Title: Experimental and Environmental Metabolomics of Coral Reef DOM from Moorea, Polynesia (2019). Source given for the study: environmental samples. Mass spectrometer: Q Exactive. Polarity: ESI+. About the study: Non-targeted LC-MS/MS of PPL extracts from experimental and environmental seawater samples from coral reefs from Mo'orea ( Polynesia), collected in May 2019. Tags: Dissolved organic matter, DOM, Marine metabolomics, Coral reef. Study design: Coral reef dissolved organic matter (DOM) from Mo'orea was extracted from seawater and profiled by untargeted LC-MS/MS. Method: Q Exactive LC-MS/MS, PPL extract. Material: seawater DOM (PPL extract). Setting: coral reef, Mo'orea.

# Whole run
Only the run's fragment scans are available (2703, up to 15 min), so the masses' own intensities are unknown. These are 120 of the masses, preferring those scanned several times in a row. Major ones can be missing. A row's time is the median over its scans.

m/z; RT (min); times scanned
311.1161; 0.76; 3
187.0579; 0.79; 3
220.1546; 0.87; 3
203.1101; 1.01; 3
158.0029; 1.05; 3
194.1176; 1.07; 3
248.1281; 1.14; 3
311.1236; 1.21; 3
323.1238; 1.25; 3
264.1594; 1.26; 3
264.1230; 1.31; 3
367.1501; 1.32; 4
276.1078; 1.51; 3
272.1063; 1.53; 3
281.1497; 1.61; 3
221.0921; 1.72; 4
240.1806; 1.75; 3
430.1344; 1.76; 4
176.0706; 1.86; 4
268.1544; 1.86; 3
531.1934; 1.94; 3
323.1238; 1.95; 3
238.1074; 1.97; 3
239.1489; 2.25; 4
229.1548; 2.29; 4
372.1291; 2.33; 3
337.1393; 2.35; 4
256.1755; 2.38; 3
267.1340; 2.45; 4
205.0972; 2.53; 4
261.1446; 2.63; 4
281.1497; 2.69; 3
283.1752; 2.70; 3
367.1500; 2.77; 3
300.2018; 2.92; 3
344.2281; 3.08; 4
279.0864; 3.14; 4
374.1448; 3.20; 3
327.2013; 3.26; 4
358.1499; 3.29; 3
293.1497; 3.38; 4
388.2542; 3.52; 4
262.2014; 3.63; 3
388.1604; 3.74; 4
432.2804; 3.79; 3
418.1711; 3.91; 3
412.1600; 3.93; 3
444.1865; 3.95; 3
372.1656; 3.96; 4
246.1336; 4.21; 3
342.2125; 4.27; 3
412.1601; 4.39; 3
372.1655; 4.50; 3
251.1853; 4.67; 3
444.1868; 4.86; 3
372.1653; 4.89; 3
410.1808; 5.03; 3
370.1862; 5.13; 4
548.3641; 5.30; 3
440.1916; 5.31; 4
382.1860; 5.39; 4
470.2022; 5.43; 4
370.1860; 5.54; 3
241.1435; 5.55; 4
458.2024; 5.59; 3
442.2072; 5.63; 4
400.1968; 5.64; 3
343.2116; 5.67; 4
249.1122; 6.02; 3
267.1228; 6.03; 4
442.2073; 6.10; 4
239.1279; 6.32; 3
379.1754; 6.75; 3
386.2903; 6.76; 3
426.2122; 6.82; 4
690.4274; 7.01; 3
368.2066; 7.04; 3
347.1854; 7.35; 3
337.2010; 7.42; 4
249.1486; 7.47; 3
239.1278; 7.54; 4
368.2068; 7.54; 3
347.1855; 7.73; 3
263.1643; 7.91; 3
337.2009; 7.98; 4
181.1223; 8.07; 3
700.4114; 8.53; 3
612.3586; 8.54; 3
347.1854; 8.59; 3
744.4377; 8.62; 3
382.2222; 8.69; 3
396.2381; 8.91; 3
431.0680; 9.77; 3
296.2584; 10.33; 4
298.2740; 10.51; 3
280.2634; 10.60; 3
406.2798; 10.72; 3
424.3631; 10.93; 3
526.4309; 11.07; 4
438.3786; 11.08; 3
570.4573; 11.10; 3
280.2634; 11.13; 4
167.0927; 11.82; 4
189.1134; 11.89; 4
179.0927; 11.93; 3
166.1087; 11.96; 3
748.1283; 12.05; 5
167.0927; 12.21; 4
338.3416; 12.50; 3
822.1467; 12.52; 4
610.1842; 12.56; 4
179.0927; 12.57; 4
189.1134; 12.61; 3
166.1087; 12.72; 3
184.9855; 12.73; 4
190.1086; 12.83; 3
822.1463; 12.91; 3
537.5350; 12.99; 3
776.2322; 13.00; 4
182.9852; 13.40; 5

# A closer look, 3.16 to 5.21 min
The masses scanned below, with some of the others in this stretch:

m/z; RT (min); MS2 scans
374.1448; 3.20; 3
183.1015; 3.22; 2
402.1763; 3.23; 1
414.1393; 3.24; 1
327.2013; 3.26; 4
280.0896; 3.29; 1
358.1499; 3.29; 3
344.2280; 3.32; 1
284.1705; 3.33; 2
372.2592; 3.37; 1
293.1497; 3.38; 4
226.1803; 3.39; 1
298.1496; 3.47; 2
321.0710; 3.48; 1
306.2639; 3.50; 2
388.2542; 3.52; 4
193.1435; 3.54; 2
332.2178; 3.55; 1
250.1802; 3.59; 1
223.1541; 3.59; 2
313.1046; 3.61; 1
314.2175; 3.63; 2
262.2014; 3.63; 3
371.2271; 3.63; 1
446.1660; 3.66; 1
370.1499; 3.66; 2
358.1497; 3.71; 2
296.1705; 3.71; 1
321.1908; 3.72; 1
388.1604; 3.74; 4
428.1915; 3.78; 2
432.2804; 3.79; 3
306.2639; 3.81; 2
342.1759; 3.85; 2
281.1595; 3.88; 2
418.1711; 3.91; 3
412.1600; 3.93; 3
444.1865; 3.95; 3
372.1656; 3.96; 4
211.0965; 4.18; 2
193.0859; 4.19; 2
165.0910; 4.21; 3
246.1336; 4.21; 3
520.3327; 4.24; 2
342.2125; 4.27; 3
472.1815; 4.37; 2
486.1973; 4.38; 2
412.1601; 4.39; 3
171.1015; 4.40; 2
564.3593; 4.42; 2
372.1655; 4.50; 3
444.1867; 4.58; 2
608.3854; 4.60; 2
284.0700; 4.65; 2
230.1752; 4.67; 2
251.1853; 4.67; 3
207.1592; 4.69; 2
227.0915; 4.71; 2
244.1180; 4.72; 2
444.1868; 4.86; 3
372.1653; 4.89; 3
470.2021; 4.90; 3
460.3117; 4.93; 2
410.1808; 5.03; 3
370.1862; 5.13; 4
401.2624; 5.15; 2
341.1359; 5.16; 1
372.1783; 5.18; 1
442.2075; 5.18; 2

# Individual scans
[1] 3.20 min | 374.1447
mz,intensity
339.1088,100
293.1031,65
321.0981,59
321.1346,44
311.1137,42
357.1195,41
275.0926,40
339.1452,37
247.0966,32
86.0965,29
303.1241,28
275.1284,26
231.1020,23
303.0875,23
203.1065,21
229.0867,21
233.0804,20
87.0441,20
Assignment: Composition C16H24NO9+; not identified further.

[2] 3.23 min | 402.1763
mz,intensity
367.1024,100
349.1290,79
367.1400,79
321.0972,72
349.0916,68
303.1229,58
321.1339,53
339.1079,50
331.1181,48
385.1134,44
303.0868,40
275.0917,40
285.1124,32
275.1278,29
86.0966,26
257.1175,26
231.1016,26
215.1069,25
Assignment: Composition C18H28NO9+; not identified further.
Peaks:
- 215.1069 C14H15O2+
- 257.1175 C16H17O3+
- 275.0917 C15H15O5+
- 275.1278 C16H19O4+
- 285.1124 C17H17O4+
- 303.0868 C16H15O6+
- 303.1229 C17H19O5+
- 321.0972 C16H17O7+
- 321.1339 C17H21O6+
- 331.1181 C18H19O6+
- 339.1079 C16H19O8+
- 349.1290 C18H21O7+
- 367.1400 C18H23O8+

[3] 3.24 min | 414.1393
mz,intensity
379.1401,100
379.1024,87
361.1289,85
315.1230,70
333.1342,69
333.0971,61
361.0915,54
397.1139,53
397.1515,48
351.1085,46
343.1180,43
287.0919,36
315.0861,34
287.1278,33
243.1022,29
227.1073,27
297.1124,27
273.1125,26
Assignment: Composition C18H24NO10+; not identified further.
Peaks:
- 227.1073 C15H15O2+
- 243.1022 C15H15O3+
- 273.1125 C16H17O4+
- 287.0919 C16H15O5+
- 287.1278 C17H19O4+
- 315.0861 C17H15O6+
- 333.0971 C17H17O7+
- 351.1085 C17H19O8+
- 361.0915 C18H17O8+
- 379.1024 C18H19O9+
- 397.1139 C18H21O10+

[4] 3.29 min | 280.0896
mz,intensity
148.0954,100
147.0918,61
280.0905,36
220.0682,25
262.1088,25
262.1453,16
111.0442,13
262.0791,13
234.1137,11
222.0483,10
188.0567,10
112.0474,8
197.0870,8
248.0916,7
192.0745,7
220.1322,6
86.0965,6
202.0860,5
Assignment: Best ion formula, uncertain: C14H15O6+. The selected precursor is its M+1 isotope peak.

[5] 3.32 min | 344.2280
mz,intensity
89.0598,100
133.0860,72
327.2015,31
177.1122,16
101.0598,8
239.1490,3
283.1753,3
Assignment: [M+NH4]+ of C14H30O8: heptaethylene glycol, OCCOCCOCCOCCOCCOCCOCCO. Likely class: Organooxygen compounds.
Possible structures for C14H30O8 [M+NH4]+ (probability):
- 0.96 heptaethylene glycol, OCCOCCOCCOCCOCCOCCOCCO
- 0.04 something else
Peaks:
- 89.0598 C4H9O2+ (*CCOCCO)
- 101.0598 C5H9O2+
- 133.0860 C6H13O3+ (*CCOCCOCCO)
- 177.1122 C8H17O4+ (*CCOCCOCCOCCO)
- 327.2015 C14H31O8+

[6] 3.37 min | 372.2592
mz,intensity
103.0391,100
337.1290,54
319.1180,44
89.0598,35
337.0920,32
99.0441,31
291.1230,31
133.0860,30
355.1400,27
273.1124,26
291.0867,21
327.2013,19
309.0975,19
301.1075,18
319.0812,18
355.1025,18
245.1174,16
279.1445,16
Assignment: Likely formula C16H34O8 ([M+NH4]+, ion C16H38NO8+). Some main peaks are unassigned, so the spectrum may be mixed.

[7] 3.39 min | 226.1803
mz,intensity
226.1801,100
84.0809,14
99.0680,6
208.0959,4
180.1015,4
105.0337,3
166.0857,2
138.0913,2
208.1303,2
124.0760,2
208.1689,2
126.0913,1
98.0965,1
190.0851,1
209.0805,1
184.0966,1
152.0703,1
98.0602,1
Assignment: Likely formula C13H23NO2 ([M+H]+, ion C13H24NO2+).
Peaks:
- 84.0809 C5H10N+
- 98.0602 C5H8NO+
- 98.0965 C6H12N+
- 105.0337 C7H5O+
- 124.0760 C7H10NO+
- 126.0913 C7H12NO+
- 138.0913 C8H12NO+
- 208.1689 C13H22NO+
- 226.1801 C13H24NO2+ precursor

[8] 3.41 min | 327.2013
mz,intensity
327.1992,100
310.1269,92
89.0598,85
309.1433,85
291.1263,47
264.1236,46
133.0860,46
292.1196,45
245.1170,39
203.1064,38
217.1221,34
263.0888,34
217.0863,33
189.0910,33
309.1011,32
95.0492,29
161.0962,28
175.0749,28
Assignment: Appears at about the same time as scan 5, and together they fit one molecule, C14H30O8, as [M+NH4]+ there and [M+H]+ here. From this scan alone: Small ions: 133.0860 C6H13O3+, 95.0492 C6H7O+, 89.0598 C4H9O2+. Formula: undetermined. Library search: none.

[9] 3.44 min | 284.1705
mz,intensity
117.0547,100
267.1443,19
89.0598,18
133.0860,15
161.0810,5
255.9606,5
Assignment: Tentatively COC(=O)COCCOCCOCCOCCO (C11H22O7, [M+NH4]+). Likely class: Carboxylic acids and derivatives.
Possible structures for C11H22O7 [M+NH4]+ (probability):
- 0.69 COC(=O)COCCOCCOCCOCCO
- 0.31 something else
Peaks:
- 89.0598 C4H9O2+
- 117.0547 C5H9O3+
- 133.0860 C6H13O3+
- 267.1443 C11H23O7+

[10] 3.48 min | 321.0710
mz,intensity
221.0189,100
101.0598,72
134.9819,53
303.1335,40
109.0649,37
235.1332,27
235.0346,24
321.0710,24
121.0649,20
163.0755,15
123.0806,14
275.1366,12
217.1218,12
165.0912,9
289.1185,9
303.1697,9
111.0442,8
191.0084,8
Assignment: Small ions: 123.0806 C8H11O+, 121.0649 C8H9O+, 111.0442 C6H7O2+, 109.0649 C7H9O+, 101.0598 C5H9O2+. Tentative formulas, best first: C10H19NaO8P+ 0.11. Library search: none.

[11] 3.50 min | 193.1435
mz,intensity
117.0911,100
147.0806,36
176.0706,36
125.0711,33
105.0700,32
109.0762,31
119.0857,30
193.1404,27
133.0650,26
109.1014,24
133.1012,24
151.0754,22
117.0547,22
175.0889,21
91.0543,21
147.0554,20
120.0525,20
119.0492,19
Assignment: Likely formula C9H20O4 ([M+H]+, ion C9H21O4+). Some main peaks are unassigned, so the spectrum may be mixed.

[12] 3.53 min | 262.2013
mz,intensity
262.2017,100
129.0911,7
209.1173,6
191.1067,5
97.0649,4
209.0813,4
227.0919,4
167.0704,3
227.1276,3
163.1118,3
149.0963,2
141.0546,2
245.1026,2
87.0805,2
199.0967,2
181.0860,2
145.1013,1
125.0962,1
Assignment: Best ion formula, uncertain: C13H28NO4+. A better scan would help confirm this.

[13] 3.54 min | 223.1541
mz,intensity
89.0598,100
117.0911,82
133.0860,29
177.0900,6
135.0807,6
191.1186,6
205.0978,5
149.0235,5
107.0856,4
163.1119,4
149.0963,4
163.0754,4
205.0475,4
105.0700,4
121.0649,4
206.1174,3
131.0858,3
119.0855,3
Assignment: Tentatively 3,6,9,12-Tetraoxatetradecan-1-ol, CCOCCOCCOCCOCCO (C10H22O5, [M+H]+). Likely class: Organooxygen compounds.
Possible structures for C10H22O5 [M+H]+ (probability):
- 0.58 3,6,9,12-Tetraoxatetradecan-1-ol, CCOCCOCCOCCOCCO
- 0.42 something else
Peaks:
- 89.0598 C4H9O2+
- 107.0856 C8H11+
- 117.0911 C6H13O2+
- 133.0860 C6H13O3+
- 135.0807 C9H11O+

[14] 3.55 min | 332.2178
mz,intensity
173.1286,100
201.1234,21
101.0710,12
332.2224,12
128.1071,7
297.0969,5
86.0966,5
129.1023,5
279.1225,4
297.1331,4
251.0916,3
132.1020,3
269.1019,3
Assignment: Likely formula C15H29N3O5 ([M+H]+, ion C15H30N3O5+).
Possible structures for C15H29N3O5 [M+H]+ (probability):
- 0.21 Thr-Val-Leu, CC(C)CC(NC(=O)C(NC(=O)C(N)C(C)O)C(C)C)C(=O)O
- 0.09 Thr-Val-Ile, CCC(C)C(NC(=O)C(NC(=O)C(N)C(C)O)C(C)C)C(=O)O
- 0.70 something else
Peaks:
- 86.0966 C5H12N+
- 101.0710 C4H9N2O+
- 128.1071 C7H14NO+
- 129.1023 C6H13N2O+
- 173.1286 C8H17N2O2+
- 201.1234 C9H17N2O3+

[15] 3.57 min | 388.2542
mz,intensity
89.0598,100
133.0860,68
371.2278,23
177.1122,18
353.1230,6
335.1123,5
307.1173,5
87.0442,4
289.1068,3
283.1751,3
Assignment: Tentatively Octaethylene glycol, OCCOCCOCCOCCOCCOCCOCCOCCO (C16H34O9, [M+NH4]+). Likely class: Organooxygen compounds.
Possible structures for C16H34O9 [M+NH4]+ (probability):
- 0.61 Octaethylene glycol, OCCOCCOCCOCCOCCOCCOCCOCCO
- 0.39 something else
Peaks:
- 87.0442 C4H7O2+
- 89.0598 C4H9O2+
- 133.0860 C6H13O3+
- 177.1122 C8H17O4+
- 371.2278 C16H35O9+

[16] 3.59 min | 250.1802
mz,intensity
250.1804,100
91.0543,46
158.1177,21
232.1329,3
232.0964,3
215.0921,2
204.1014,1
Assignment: Likely formula C15H24NO2 ([M]+, ion C15H24NO2+).
Possible structures (probability):
- 0.21 C[N+](C)(CCCCCC(=O)O)Cc1ccccc1 as [M]+ (in silico)
- 0.03 8-(benzylamino)octanoic acid, O=C(O)CCCCCCCNCc1ccccc1 as [M+H]+
- 0.76 something else
Peaks:
- 91.0543 C7H7+
- 158.1177 C8H16NO2+
- 250.1804 C15H24NO2+ precursor

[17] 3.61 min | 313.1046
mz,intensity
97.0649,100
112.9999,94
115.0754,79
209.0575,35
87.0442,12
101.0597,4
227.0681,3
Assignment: Small ions: 115.0754 C6H11O2+, 97.0649 C6H9O+, 87.0442 C4H7O2+. Tentative formulas, best first: C11H22O8P+ 0.43; C16H18NaO5+ 0.12. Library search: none.

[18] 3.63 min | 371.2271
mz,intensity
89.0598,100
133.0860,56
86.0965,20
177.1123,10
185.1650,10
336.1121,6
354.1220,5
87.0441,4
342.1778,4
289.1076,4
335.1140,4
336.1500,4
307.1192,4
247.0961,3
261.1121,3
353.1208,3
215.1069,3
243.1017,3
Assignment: Small ions: 133.0860 C6H13O3+, 89.0598 C4H9O2+, 86.0965 C5H12N+. Formula: undetermined. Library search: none.

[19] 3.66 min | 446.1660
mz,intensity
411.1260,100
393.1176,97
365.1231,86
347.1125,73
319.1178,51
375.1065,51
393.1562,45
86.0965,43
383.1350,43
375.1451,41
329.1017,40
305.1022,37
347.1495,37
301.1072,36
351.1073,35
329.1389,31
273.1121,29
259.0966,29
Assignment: Composition C19H28NO11+; not identified further.
Peaks:
- 273.1121 C16H17O4+
- 301.1072 C17H17O5+
- 305.1022 C16H17O6+
- 319.1178 C17H19O6+
- 329.1017 C18H17O6+
- 347.1125 C18H19O7+
- 351.1073 C17H19O8+
- 365.1231 C18H21O8+
- 393.1176 C19H21O9+

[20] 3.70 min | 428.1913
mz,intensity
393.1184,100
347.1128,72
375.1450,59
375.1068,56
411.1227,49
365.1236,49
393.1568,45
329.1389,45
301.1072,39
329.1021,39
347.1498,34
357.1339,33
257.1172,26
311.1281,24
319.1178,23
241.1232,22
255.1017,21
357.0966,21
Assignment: Likely formula C20H26O9 ([M+NH4]+, ion C20H30NO9+).
Peaks:
- 301.1072 C17H17O5+
- 311.1281 C19H19O4+
- 319.1178 C17H19O6+
- 329.1021 C18H17O6+
- 329.1389 C19H21O5+
- 347.1128 C18H19O7+
- 347.1498 C19H23O6+
- 357.1339 C20H21O6+
- 365.1236 C18H21O8+
- 375.1450 C20H23O7+

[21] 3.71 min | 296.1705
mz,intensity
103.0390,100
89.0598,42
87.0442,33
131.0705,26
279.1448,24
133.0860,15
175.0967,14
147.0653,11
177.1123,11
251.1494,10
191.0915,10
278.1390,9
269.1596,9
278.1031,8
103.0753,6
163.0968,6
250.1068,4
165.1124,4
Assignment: Tentatively 1,4,7,10,13,16-hexaoxacyclooctadecan-2-one, O=C1COCCOCCOCCOCCOCCO1 (C12H22O7, [M+NH4]+).
Possible structures for C12H22O7 [M+NH4]+ (probability):
- 0.65 1,4,7,10,13,16-hexaoxacyclooctadecan-2-one, O=C1COCCOCCOCCOCCOCCO1
- 0.35 something else
Peaks:
- 87.0442 C4H7O2+
- 89.0598 C4H9O2+
- 103.0390 C4H7O3+
- 103.0753 C5H11O2+
- 131.0705 C6H11O3+
- 133.0860 C6H13O3+
- 147.0653 C6H11O4+
- 163.0968 C7H15O4+
- 175.0967 C8H15O4+
- 177.1123 C8H17O4+
- 191.0915 C8H15O5+
- 251.1494 C11H23O6+
- 269.1596 C11H25O7+
- 279.1448 C12H23O7+

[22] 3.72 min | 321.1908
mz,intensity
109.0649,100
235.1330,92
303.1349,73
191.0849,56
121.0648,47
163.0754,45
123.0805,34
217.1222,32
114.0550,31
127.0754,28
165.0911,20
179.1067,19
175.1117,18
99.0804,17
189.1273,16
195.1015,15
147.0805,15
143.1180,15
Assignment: Small ions: 143.1180 C7H15N2O+, 127.0754 C7H11O2+, 121.0648 C8H9O+, 114.0550 C5H8NO2+, 109.0649 C7H9O+, 99.0804 C6H11O+. Formula: undetermined. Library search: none.

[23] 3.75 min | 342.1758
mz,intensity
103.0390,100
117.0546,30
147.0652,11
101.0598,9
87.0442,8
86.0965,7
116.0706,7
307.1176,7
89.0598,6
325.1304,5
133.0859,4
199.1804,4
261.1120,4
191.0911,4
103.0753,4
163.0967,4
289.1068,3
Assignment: Tentatively COC(=O)COCCOCCOCCOCCOCC(=O)O or a related isomer (C13H24O9, [M+NH4]+). Likely class: Carboxylic acids and derivatives.
Possible structures for C13H24O9 [M+NH4]+ (probability):
- 0.27 COC(=O)COCCOCCOCCOCCOCC(=O)O
- 0.73 something else
Peaks:
- 87.0442 C4H7O2+
- 89.0598 C4H9O2+
- 101.0598 C5H9O2+
- 103.0390 C4H7O3+
- 117.0546 C5H9O3+
- 133.0859 C6H13O3+
- 147.0652 C6H11O4+

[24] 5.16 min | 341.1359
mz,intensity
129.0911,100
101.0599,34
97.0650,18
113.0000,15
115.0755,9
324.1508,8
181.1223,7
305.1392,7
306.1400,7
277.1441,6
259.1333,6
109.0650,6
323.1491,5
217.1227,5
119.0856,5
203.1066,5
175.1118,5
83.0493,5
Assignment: Small ions: 129.0911 C7H13O2+, 119.0856 C9H11+, 115.0755 C6H11O2+, 109.0650 C7H9O+, 101.0599 C5H9O2+, 97.0650 C6H9O+. Tentative formulas, best first: C18H22NaO5+ 0.09. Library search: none.

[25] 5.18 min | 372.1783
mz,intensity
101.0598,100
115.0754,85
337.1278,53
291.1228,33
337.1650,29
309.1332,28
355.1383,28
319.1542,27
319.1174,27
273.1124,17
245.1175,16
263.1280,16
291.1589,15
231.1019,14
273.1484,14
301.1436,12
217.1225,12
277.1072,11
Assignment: Reads as metal adduct ion.

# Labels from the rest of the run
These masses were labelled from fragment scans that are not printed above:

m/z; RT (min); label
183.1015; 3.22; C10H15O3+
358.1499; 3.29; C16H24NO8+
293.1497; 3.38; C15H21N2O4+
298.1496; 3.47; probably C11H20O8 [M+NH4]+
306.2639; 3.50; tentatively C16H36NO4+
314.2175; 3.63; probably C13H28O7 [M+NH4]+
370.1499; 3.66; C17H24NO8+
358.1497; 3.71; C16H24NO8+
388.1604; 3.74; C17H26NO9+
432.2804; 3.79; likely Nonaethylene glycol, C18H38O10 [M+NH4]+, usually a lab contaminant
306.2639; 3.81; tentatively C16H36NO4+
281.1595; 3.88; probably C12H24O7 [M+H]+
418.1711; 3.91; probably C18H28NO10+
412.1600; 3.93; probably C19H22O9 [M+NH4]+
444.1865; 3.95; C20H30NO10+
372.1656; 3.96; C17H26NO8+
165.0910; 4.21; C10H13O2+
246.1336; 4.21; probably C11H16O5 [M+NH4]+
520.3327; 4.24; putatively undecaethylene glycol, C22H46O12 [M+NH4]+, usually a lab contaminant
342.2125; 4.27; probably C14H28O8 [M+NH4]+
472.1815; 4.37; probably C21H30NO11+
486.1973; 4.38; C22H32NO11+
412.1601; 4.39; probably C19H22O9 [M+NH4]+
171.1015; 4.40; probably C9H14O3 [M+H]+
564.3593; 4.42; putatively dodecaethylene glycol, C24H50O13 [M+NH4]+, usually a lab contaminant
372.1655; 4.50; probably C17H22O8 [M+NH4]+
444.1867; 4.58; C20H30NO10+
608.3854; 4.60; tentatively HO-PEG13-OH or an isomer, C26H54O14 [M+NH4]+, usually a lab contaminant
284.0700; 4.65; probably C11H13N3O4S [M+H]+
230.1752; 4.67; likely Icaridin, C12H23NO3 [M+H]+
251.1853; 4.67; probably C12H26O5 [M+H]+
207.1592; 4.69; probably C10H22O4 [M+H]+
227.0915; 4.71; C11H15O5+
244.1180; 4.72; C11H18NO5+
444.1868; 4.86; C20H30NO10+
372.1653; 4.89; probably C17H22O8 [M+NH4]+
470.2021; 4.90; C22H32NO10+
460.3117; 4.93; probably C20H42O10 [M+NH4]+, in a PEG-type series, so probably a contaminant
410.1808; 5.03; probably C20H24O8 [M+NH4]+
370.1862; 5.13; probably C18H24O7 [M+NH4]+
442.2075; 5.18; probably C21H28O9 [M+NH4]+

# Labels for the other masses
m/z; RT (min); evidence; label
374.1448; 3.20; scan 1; probably C16H24NO9+
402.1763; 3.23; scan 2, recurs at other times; C18H28NO9+ (perhaps background, or a peak's tail)
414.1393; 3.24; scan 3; C18H24NO10+
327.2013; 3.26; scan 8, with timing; probably [M+H]+ of the molecule that gives 344.2280 (heptaethylene glycol), usually a lab contaminant
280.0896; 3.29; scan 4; perhaps an isotope peak of C14H15O6+
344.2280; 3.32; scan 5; heptaethylene glycol, C14H30O8 [M+NH4]+, usually a lab contaminant
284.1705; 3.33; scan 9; tentatively COC(=O)COCCOCCOCCOCCO, C11H22O7 [M+NH4]+, usually a lab contaminant
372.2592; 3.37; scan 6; probably C16H34O8 [M+NH4]+ (the spectrum may be mixed)
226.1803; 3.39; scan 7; probably C13H23NO2 [M+H]+
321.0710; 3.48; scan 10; no label
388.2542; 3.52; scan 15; tentatively Octaethylene glycol, C16H34O9 [M+NH4]+, usually a lab contaminant
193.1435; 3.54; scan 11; probably C9H20O4 [M+H]+ (the spectrum may be mixed)
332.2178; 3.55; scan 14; probably C15H29N3O5 [M+H]+
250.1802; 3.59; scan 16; probably C15H24NO2 [M]+
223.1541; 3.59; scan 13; tentatively 3,6,9,12-Tetraoxatetradecan-1-ol, C10H22O5 [M+H]+, usually a lab contaminant
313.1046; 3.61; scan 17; no label
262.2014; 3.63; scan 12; tentatively C13H28NO4+
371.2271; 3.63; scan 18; no label
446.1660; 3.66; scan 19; C19H28NO11+
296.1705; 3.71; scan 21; tentatively 1,4,7,10,13,16-hexaoxacyclooctadecan-2-one, C12H22O7 [M+NH4]+, usually a lab contaminant
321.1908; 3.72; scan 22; no label
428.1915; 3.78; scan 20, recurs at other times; probably C20H26O9 [M+NH4]+ (perhaps background, or a peak's tail)
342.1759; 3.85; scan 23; tentatively COC(=O)COCCOCCOCCOCCOCC(=O)O or an isomer, C13H24O9 [M+NH4]+, usually a lab contaminant
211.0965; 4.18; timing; probably [M+H-H2O]+ of the molecule that gives 246.1336 (C11H16O5)
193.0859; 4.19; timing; probably [M+H-2H2O]+ of the molecule that gives 246.1336 (C11H16O5)
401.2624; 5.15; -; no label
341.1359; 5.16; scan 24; no label
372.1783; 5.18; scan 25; probably a metal adduct ion

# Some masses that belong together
- At 3.32 min, 2 masses probably come from one molecule, heptaethylene glycol (C14H30O8), usually a lab contaminant: 344.2280 [M+NH4]+ and 327.2013 [M+H]+.
- At 4.21 min, 3 masses probably come from one molecule, C11H16O5: 246.1336 [M+NH4]+, 211.0965 [M+H-H2O]+ and 193.0859 [M+H-2H2O]+.